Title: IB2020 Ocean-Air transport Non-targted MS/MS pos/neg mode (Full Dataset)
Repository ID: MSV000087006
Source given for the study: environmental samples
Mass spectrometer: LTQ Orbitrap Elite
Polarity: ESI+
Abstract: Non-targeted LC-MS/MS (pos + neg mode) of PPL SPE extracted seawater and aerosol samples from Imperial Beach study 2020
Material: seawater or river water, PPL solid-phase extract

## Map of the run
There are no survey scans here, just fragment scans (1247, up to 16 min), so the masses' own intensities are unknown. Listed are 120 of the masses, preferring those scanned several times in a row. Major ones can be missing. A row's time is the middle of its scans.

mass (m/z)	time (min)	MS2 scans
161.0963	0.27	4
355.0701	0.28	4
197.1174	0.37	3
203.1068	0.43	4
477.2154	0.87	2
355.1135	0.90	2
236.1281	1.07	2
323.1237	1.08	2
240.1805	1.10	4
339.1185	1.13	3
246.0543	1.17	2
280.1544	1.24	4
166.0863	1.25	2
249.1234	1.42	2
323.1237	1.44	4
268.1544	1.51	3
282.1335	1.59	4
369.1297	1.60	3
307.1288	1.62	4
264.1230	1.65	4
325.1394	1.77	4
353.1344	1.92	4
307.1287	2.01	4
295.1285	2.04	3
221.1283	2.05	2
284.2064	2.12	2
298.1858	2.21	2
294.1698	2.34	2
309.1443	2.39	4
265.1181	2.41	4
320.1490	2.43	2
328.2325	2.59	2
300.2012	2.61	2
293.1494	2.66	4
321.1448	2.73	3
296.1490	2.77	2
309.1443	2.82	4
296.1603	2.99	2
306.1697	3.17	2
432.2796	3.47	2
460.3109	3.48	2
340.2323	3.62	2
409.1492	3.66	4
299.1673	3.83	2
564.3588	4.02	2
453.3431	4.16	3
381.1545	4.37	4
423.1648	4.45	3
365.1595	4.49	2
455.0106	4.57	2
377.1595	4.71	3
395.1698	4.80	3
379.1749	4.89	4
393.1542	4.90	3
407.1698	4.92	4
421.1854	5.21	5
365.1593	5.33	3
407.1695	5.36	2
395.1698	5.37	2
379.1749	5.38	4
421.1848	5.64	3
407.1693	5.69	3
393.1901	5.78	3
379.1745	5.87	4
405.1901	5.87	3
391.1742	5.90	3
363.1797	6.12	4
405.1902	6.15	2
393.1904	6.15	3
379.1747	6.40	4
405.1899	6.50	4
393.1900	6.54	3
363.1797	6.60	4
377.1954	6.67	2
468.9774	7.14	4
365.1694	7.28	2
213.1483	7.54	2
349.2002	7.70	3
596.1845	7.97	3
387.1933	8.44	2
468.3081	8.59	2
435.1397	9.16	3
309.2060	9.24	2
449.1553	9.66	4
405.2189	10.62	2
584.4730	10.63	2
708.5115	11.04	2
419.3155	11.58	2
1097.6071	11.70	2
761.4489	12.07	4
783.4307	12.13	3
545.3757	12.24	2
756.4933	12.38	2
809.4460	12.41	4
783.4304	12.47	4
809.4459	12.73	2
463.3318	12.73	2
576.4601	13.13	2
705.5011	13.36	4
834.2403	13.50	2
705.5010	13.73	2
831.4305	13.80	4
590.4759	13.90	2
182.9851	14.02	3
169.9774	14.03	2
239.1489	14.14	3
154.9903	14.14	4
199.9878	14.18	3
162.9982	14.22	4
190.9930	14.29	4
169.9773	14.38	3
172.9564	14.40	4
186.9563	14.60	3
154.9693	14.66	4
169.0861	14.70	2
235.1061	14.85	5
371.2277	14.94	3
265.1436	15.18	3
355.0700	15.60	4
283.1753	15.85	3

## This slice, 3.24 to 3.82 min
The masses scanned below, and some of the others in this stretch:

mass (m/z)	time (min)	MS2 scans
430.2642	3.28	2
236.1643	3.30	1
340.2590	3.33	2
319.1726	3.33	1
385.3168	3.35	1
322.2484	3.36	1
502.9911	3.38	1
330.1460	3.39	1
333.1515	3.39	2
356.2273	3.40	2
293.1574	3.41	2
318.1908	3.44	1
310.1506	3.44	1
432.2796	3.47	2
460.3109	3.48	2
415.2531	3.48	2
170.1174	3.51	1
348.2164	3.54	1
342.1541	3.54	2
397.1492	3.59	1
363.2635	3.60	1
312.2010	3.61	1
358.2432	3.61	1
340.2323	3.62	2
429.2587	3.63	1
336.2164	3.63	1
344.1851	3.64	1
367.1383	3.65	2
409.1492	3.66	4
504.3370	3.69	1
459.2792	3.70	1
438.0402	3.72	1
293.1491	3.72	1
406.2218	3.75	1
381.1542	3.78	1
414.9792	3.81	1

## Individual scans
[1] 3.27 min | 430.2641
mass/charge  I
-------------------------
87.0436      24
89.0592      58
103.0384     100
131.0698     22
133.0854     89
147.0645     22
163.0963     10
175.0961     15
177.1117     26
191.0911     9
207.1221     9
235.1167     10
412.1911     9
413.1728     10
Likely formula C18H36O10 ([M+NH4]+, ion C18H40NO10+). Estimated probability 0.92.
Assigned peaks:
- 87.0436 C4H7O2+
- 89.0592 C4H9O2+
- 103.0384 C4H7O3+
- 131.0698 C6H11O3+
- 133.0854 C6H13O3+
- 147.0645 C6H11O4+
- 163.0963 C7H15O4+
- 175.0961 C8H15O4+
- 177.1117 C8H17O4+
- 191.0911 C8H15O5+
- 207.1221 C9H19O5+
- 235.1167 C10H19O6+
Structure candidates for C18H36O10 [M+NH4]+, most likely first:
- 0.35 CCOC(=O)COCCOCCOCCOCCOCCOCCOCCO
- 0.13 COC(=O)CCOCCOCCOCCOCCOCCOCCOCCO
- 0.52 other

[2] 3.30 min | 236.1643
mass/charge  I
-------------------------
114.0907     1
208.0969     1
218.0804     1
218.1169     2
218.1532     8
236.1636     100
Likely formula C14H21NO2 ([M+H]+, ion C14H22NO2+). Estimated probability 0.70.
Assigned peaks:
- 114.0907 C6H12NO+
- 218.1532 C14H20NO+
- 236.1636 C14H22NO2+ precursor

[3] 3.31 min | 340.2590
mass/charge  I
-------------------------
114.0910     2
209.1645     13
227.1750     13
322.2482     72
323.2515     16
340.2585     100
The ion is C18H34N3O3+. Estimated probability 1.00. Likely class: Lactams.
Assigned peaks:
- 209.1645 C12H21N2O+
- 227.1750 C12H23N2O2+
- 322.2482 C18H32N3O2+
- 340.2585 C18H34N3O3+ precursor

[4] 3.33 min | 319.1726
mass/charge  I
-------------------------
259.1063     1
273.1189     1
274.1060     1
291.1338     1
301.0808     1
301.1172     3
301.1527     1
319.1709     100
The ion is C13H28NaO7+. Another ion of the same compound would help confirm this.

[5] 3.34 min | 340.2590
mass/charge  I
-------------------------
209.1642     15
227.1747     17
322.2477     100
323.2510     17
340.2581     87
The ion is C18H34N3O3+. Estimated probability 1.00. Likely class: Lactams.
Assigned peaks:
- 209.1642 C12H21N2O+
- 227.1747 C12H23N2O2+
- 322.2477 C18H32N3O2+
- 340.2581 C18H34N3O3+ precursor

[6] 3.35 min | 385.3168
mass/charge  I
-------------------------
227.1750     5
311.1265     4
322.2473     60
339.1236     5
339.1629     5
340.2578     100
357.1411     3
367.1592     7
Precursor loses C2H7N to 340.2578. Ranked ion formulas (unconfirmed): C20H41N4O3+, score 0.17. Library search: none.

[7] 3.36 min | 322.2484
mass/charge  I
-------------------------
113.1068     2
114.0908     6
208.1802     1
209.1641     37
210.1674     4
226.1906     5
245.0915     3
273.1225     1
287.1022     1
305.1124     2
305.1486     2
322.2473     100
Ion formula probably C18H32N3O2+. Estimated probability 0.83.
Assigned peaks:
- 113.1068 C6H13N2+
- 114.0908 C6H12NO+
- 209.1641 C12H21N2O+
- 226.1906 C12H24N3O+
- 322.2473 C18H32N3O2+ precursor

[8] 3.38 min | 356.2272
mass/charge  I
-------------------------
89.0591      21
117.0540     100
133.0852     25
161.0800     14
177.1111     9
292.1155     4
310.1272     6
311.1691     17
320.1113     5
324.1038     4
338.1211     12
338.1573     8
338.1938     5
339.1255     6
Likely formula C15H30O8 ([M+NH4]+, ion C15H34NO8+). Estimated probability 0.93.
Assigned peaks:
- 89.0591 C4H9O2+
- 117.0540 C5H9O3+
- 133.0852 C6H13O3+
- 161.0800 C7H13O4+
- 177.1111 C8H17O4+
- 311.1691 C13H27O8+
Structure candidates for C15H30O8 [M+NH4]+, most likely first:
- 0.11 CCOCCOCCOCCOCCOCCOCC(=O)OC
- 0.03 CCOC(=O)CCOCCOCCOCCOCCOCCO
- 0.86 other

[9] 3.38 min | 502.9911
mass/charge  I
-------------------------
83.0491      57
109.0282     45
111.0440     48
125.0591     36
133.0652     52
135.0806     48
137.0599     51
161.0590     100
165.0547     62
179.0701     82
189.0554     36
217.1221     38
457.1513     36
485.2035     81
By mass alone: 125.0591 C7H9O2+, 111.0440 C6H7O2+, 109.0282 C6H5O2+, 83.0491 C5H7O+. No confident formula. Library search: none.

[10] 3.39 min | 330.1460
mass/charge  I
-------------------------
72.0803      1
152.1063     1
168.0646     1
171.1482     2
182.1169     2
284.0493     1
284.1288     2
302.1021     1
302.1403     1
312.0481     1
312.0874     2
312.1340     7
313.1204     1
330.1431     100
Precursor loses H2O to 312.1340. By mass alone: 171.1482 C9H19N2O+, 168.0646 C8H10NO3+, 152.1063 C9H14NO+, 72.0803 C4H10N+. No confident formula. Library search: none.

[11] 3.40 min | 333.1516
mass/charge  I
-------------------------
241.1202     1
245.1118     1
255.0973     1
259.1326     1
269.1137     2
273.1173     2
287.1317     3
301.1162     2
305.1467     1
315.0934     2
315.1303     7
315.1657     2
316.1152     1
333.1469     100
Reads as calcium adduct ion (CaC13H29N2O3S+). Estimated probability 0.63.

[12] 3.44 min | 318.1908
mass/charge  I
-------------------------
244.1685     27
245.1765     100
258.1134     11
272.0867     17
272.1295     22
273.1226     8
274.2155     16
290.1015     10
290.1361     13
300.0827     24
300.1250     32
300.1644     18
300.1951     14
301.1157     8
Ion formula probably C15H28NO6+. This scan alone may not settle the call.

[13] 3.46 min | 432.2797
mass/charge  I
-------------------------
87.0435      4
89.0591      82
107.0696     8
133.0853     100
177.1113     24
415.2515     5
Likely Nonaethylene glycol, OCCOCCOCCOCCOCCOCCOCCOCCOCCO (C18H38O10, [M+NH4]+). Estimated probability 0.88. Likely class: Organooxygen compounds.
Assigned peaks:
- 87.0435 C4H7O2+
- 89.0591 C4H9O2+ from *CCOCCO
- 107.0696 C4H11O3+ from *OCCOCCO
- 133.0853 C6H13O3+ from *CCOCCOCCO
- 177.1113 C8H17O4+ from *CCOCCOCCOCCO
- 415.2515 C18H39O10+
Structure candidates for C18H38O10 [M+NH4]+, most likely first:
- 0.88 Nonaethylene glycol, OCCOCCOCCOCCOCCOCCOCCOCCOCCO
- 0.12 other

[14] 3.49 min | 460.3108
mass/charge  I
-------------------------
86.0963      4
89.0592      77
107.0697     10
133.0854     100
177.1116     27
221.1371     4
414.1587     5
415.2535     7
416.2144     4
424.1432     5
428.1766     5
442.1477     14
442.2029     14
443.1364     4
Likely formula C20H42O10 ([M+NH4]+, ion C20H46NO10+). Estimated probability 0.93. Likely class: Organooxygen compounds.
Assigned peaks:
- 89.0592 C4H9O2+
- 107.0697 C4H11O3+
- 133.0854 C6H13O3+
- 177.1116 C8H17O4+
- 221.1371 C10H21O5+
- 415.2535 C18H39O10+
Structure candidates for C20H42O10 [M+NH4]+, most likely first:
- 0.48 OCCOCCOCCOCCOCCCCOCCOCCOCCOCCO
- 0.08 PEG-10EO, CCOCCOCCOCCOCCOCCOCCOCCOCCOCCO
- 0.44 other

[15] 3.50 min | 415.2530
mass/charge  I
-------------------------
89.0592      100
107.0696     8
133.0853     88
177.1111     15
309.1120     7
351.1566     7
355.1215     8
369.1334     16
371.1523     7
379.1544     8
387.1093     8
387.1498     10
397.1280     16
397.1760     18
Appears at about the same time as scan 13, and the two masses fit one molecule, C18H38O10, as [M+NH4]+ there and [M+H]+ here. Tentatively Nonaethylene glycol, OCCOCCOCCOCCOCCOCCOCCOCCOCCO (C18H38O10, [M+H]+). Estimated probability 0.59. Likely class: Organooxygen compounds.
Assigned peaks:
- 89.0592 C4H9O2+
- 107.0696 C4H11O3+
- 133.0853 C6H13O3+
- 177.1111 C8H17O4+
Structure candidates for C18H38O10 [M+H]+, most likely first:
- 0.59 Nonaethylene glycol, OCCOCCOCCOCCOCCOCCOCCOCCOCCO
- 0.41 other

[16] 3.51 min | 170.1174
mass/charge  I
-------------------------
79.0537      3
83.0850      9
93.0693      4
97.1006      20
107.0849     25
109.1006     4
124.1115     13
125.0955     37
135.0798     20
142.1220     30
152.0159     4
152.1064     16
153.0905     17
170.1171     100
The ion is C9H16NO2+. Estimated probability 1.00.
Assigned peaks:
- 79.0537 C6H7+
- 83.0850 C6H11+
- 93.0693 C7H9+
- 97.1006 C7H13+
- 107.0849 C8H11+
- 109.1006 C8H13+
- 124.1115 C8H14N+
- 125.0955 C8H13O+
- 135.0798 C9H11O+
- 142.1220 C8H16NO+
- 152.1064 C9H14NO+
- 153.0905 C9H13O2+
- 170.1171 C9H16NO2+ precursor

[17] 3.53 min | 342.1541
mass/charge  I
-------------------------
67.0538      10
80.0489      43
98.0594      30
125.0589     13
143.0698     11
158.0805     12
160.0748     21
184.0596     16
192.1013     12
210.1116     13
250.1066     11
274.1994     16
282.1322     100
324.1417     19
The ion is C16H24NO7+. Estimated probability 0.99.
Assigned peaks:
- 67.0538 C5H7+
- 80.0489 C5H6N+
- 98.0594 C5H8NO+
- 125.0589 C7H9O2+
- 143.0698 C7H11O3+
- 158.0805 C7H12NO3+
- 160.0748 C10H10NO+
- 184.0596 C8H10NO4+
- 192.1013 C11H14NO2+
- 210.1116 C11H16NO3+
- 250.1066 C13H16NO4+
- 282.1322 C14H20NO5+
- 324.1417 C16H22NO6+

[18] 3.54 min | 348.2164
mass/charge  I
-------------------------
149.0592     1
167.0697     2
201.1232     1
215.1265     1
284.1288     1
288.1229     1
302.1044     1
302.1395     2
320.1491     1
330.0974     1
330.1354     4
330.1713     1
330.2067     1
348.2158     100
The ion is C20H30NO4+. This scan alone may not settle the call.

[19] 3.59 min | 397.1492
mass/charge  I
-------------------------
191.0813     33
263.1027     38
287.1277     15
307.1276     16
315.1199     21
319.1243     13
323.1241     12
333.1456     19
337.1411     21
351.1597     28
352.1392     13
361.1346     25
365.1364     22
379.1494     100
Likely metal adduct ion. This scan alone may not settle the call. Estimated probability 0.67.

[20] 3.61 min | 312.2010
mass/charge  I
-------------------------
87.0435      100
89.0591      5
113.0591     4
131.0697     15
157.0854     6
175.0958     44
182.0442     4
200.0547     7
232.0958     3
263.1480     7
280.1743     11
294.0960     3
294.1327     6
Likely formula C13H26O7 ([M+NH4]+, ion C13H30NO7+). Estimated probability 0.97.
Assigned peaks:
- 87.0435 C4H7O2+
- 89.0591 C4H9O2+
- 113.0591 C6H9O2+
- 131.0697 C6H11O3+
- 157.0854 C8H13O3+
- 263.1480 C12H23O6+
- 280.1743 C12H26NO6+
Structure candidates for C13H26O7 [M+NH4]+, most likely first:
- 0.18 COCCOCCOCCOCCOCCOC(C)=O
- 0.07 2-methoxy-1,4,7,10,13,16-hexaoxacyclooctadecane, COC1COCCOCCOCCOCCOCCO1
- 0.03 COCCOCCOCCOCCOCCOCC=O
- 0.72 other

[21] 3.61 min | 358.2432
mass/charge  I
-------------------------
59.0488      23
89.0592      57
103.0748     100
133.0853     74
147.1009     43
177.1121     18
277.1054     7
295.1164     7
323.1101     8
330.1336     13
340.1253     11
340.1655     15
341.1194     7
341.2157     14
Precursor loses NH3 to 341.2157. By mass alone: 147.1009 C7H15O3+, 133.0853 C6H13O3+, 103.0748 C5H11O2+, 89.0592 C4H9O2+, 59.0488 C3H7O+. Possible markers: 133.0853 (polyethylene glycol unit), 89.0592 (polyethylene glycol unit). No confident formula. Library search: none.

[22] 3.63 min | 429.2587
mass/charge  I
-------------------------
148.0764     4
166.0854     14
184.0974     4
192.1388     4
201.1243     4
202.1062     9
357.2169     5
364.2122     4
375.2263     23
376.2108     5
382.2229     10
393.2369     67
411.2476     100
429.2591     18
Likely formula C21H36N2O7 ([M+H]+, ion C21H37N2O7+). Estimated probability 0.94.
Assigned peaks:
- 166.0854 C9H12NO2+
- 202.1062 C9H16NO4+
- 357.2169 C21H29N2O3+
- 375.2263 C21H31N2O4+
- 376.2108 C21H30NO5+
- 393.2369 C21H33N2O5+
- 411.2476 C21H35N2O6+
- 429.2591 C21H37N2O7+ precursor

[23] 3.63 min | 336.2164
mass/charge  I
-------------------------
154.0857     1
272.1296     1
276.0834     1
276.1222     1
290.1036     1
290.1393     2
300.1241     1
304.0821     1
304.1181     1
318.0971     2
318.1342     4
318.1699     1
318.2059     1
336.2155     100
Reads as calcium adduct ion (CaC13H34N3O4+). Estimated probability 0.58.

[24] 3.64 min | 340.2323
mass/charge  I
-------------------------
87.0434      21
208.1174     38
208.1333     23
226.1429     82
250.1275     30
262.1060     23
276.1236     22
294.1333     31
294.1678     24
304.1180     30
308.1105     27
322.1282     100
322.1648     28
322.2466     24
Ion formula probably C15H34NO7+. This scan alone may not settle the call.

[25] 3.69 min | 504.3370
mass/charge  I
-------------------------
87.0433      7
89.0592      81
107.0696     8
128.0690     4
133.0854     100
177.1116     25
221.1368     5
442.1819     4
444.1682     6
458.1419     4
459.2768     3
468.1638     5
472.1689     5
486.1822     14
Tentatively CCOCCOCCOCCOCCOCCOCCOCCOCCOCCOCCO (C22H46O11, [M+NH4]+). Estimated probability 0.61. Likely class: Organooxygen compounds.
Assigned peaks:
- 87.0433 C4H7O2+
- 89.0592 C4H9O2+
- 107.0696 C4H11O3+
- 133.0854 C6H13O3+
- 177.1116 C8H17O4+
- 221.1368 C10H21O5+
Structure candidates for C22H46O11 [M+NH4]+, most likely first:
- 0.61 CCOCCOCCOCCOCCOCCOCCOCCOCCOCCOCCO
- 0.03 OCCOCCOCCOCCOCCCCOCCOCCOCCOCCOCCO
- 0.36 other

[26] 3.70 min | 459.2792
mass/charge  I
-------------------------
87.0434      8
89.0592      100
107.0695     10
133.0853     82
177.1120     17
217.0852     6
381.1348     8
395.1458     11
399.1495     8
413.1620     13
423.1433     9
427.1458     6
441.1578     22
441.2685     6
Likely decaethylene glycol, OCCOCCOCCOCCOCCOCCOCCOCCOCCOCCO (C20H42O11, [M+H]+). Estimated probability 0.83.
Assigned peaks:
- 87.0434 C4H7O2+
- 89.0592 C4H9O2+ from *CCOCCO
- 107.0695 C4H11O3+ from *OCCOCCO
- 133.0853 C6H13O3+ from *CCOCCOCCO
- 177.1120 C8H17O4+ from *CCOCCOCCOCCO
- 217.0852 C13H13O3+
- 441.2685 C20H41O10+
Structure candidates for C20H42O11 [M+H]+, most likely first:
- 0.83 decaethylene glycol, OCCOCCOCCOCCOCCOCCOCCOCCOCCOCCO
- 0.17 other

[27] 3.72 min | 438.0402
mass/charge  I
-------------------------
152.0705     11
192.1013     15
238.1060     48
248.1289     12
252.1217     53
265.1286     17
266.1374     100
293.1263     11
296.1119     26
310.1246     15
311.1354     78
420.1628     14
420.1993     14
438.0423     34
By mass alone: 152.0705 C8H10NO2+. No confident formula. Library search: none.

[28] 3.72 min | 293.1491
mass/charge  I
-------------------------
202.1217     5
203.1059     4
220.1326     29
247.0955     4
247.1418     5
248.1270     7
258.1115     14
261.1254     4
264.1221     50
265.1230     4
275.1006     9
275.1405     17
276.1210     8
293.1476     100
Ion formula probably C15H21N2O4+. Estimated probability 0.84.
Assigned peaks:
- 202.1217 C13H16NO+
- 203.1059 C13H15O2+
- 220.1326 C13H18NO2+
- 247.0955 C14H15O4+
- 248.1270 C14H18NO3+
- 258.1115 C15H16NO3+
- 264.1221 C14H18NO4+
- 276.1210 C15H18NO4+
- 293.1476 C15H21N2O4+ precursor
Structure candidates for C15H20N2O4 [M+H]+, most likely first:
- 0.18 Epiderstatin, CC1CC(C)C(O)=NC1=CC(=O)CC1CC(=O)N=C(O)C1
- 0.09 Bripiodionen, CC(C)C1OC(=C2C(=O)C(CC(N)=O)N=C2O)C=CC1C
- 0.73 other

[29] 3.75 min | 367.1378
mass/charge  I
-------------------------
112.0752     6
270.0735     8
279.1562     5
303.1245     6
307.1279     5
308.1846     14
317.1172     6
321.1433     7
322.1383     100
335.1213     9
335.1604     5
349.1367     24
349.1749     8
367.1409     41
Ion formula probably C16H24NaO8+. This scan alone may not settle the call. Estimated probability 0.80.
Assigned peaks:
- 279.1562 C14H24NaO4+
- 322.1383 C15H23NaO6+•

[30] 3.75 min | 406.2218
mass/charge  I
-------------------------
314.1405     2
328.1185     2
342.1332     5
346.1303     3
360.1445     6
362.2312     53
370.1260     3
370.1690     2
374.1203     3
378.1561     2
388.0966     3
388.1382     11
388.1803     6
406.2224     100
Reads as calcium adduct ion (CaC16H36N3O6+). Estimated probability 0.58.

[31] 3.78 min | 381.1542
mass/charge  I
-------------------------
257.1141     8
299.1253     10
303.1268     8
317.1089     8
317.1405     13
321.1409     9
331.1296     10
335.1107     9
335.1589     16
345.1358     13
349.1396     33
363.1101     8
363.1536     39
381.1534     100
Ion formula probably C19H25O8+. This scan alone may not settle the call.

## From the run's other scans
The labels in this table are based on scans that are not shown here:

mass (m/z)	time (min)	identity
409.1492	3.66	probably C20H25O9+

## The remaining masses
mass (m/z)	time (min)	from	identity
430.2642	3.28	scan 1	probably C18H36O10 [M+NH4]+
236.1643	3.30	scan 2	probably C14H21NO2 [M+H]+
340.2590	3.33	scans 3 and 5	C18H34N3O3+
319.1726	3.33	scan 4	probably C13H28NaO7+
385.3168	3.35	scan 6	not assigned
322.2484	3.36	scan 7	tentatively C18H32N3O2+
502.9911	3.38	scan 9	not assigned
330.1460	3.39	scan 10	not assigned
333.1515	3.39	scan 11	probably a calcium adduct ion
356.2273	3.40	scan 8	probably C15H30O8 [M+NH4]+
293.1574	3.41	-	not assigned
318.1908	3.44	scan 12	tentatively C15H28NO6+
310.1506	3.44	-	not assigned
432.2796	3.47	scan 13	likely Nonaethylene glycol, C18H38O10 [M+NH4]+, usually a lab contaminant
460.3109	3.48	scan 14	probably C20H42O10 [M+NH4]+, in a PEG-type series, so probably a contaminant
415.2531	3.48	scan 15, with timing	probably [M+H]+ of the molecule that gives 432.2796 (likely Nonaethylene glycol), usually a lab contaminant
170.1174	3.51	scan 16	C9H16NO2+
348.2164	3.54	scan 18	probably C20H30NO4+
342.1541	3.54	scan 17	C16H24NO7+
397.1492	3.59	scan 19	probably a metal adduct ion
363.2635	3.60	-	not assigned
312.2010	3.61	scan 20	probably C13H26O7 [M+NH4]+
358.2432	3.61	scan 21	not assigned
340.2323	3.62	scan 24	tentatively C15H34NO7+
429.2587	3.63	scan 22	probably C21H36N2O7 [M+H]+
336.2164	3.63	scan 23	probably a calcium adduct ion
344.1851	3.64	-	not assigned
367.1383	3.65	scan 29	tentatively C16H24NaO8+
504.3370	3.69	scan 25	tentatively CCOCCOCCOCCOCCOCCOCCOCCOCCOCCOCCO, C22H46O11 [M+NH4]+, usually a lab contaminant
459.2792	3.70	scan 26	likely decaethylene glycol, C20H42O11 [M+H]+, usually a lab contaminant
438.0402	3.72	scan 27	not assigned
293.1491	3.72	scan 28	tentatively C15H21N2O4+
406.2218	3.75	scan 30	probably a calcium adduct ion
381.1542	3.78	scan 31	tentatively C19H25O8+
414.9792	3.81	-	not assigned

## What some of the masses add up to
- At 3.47 min, 2 masses probably come from one molecule, likely Nonaethylene glycol (C18H38O10), usually a lab contaminant: 432.2796 [M+NH4]+ and 415.2531 [M+H]+.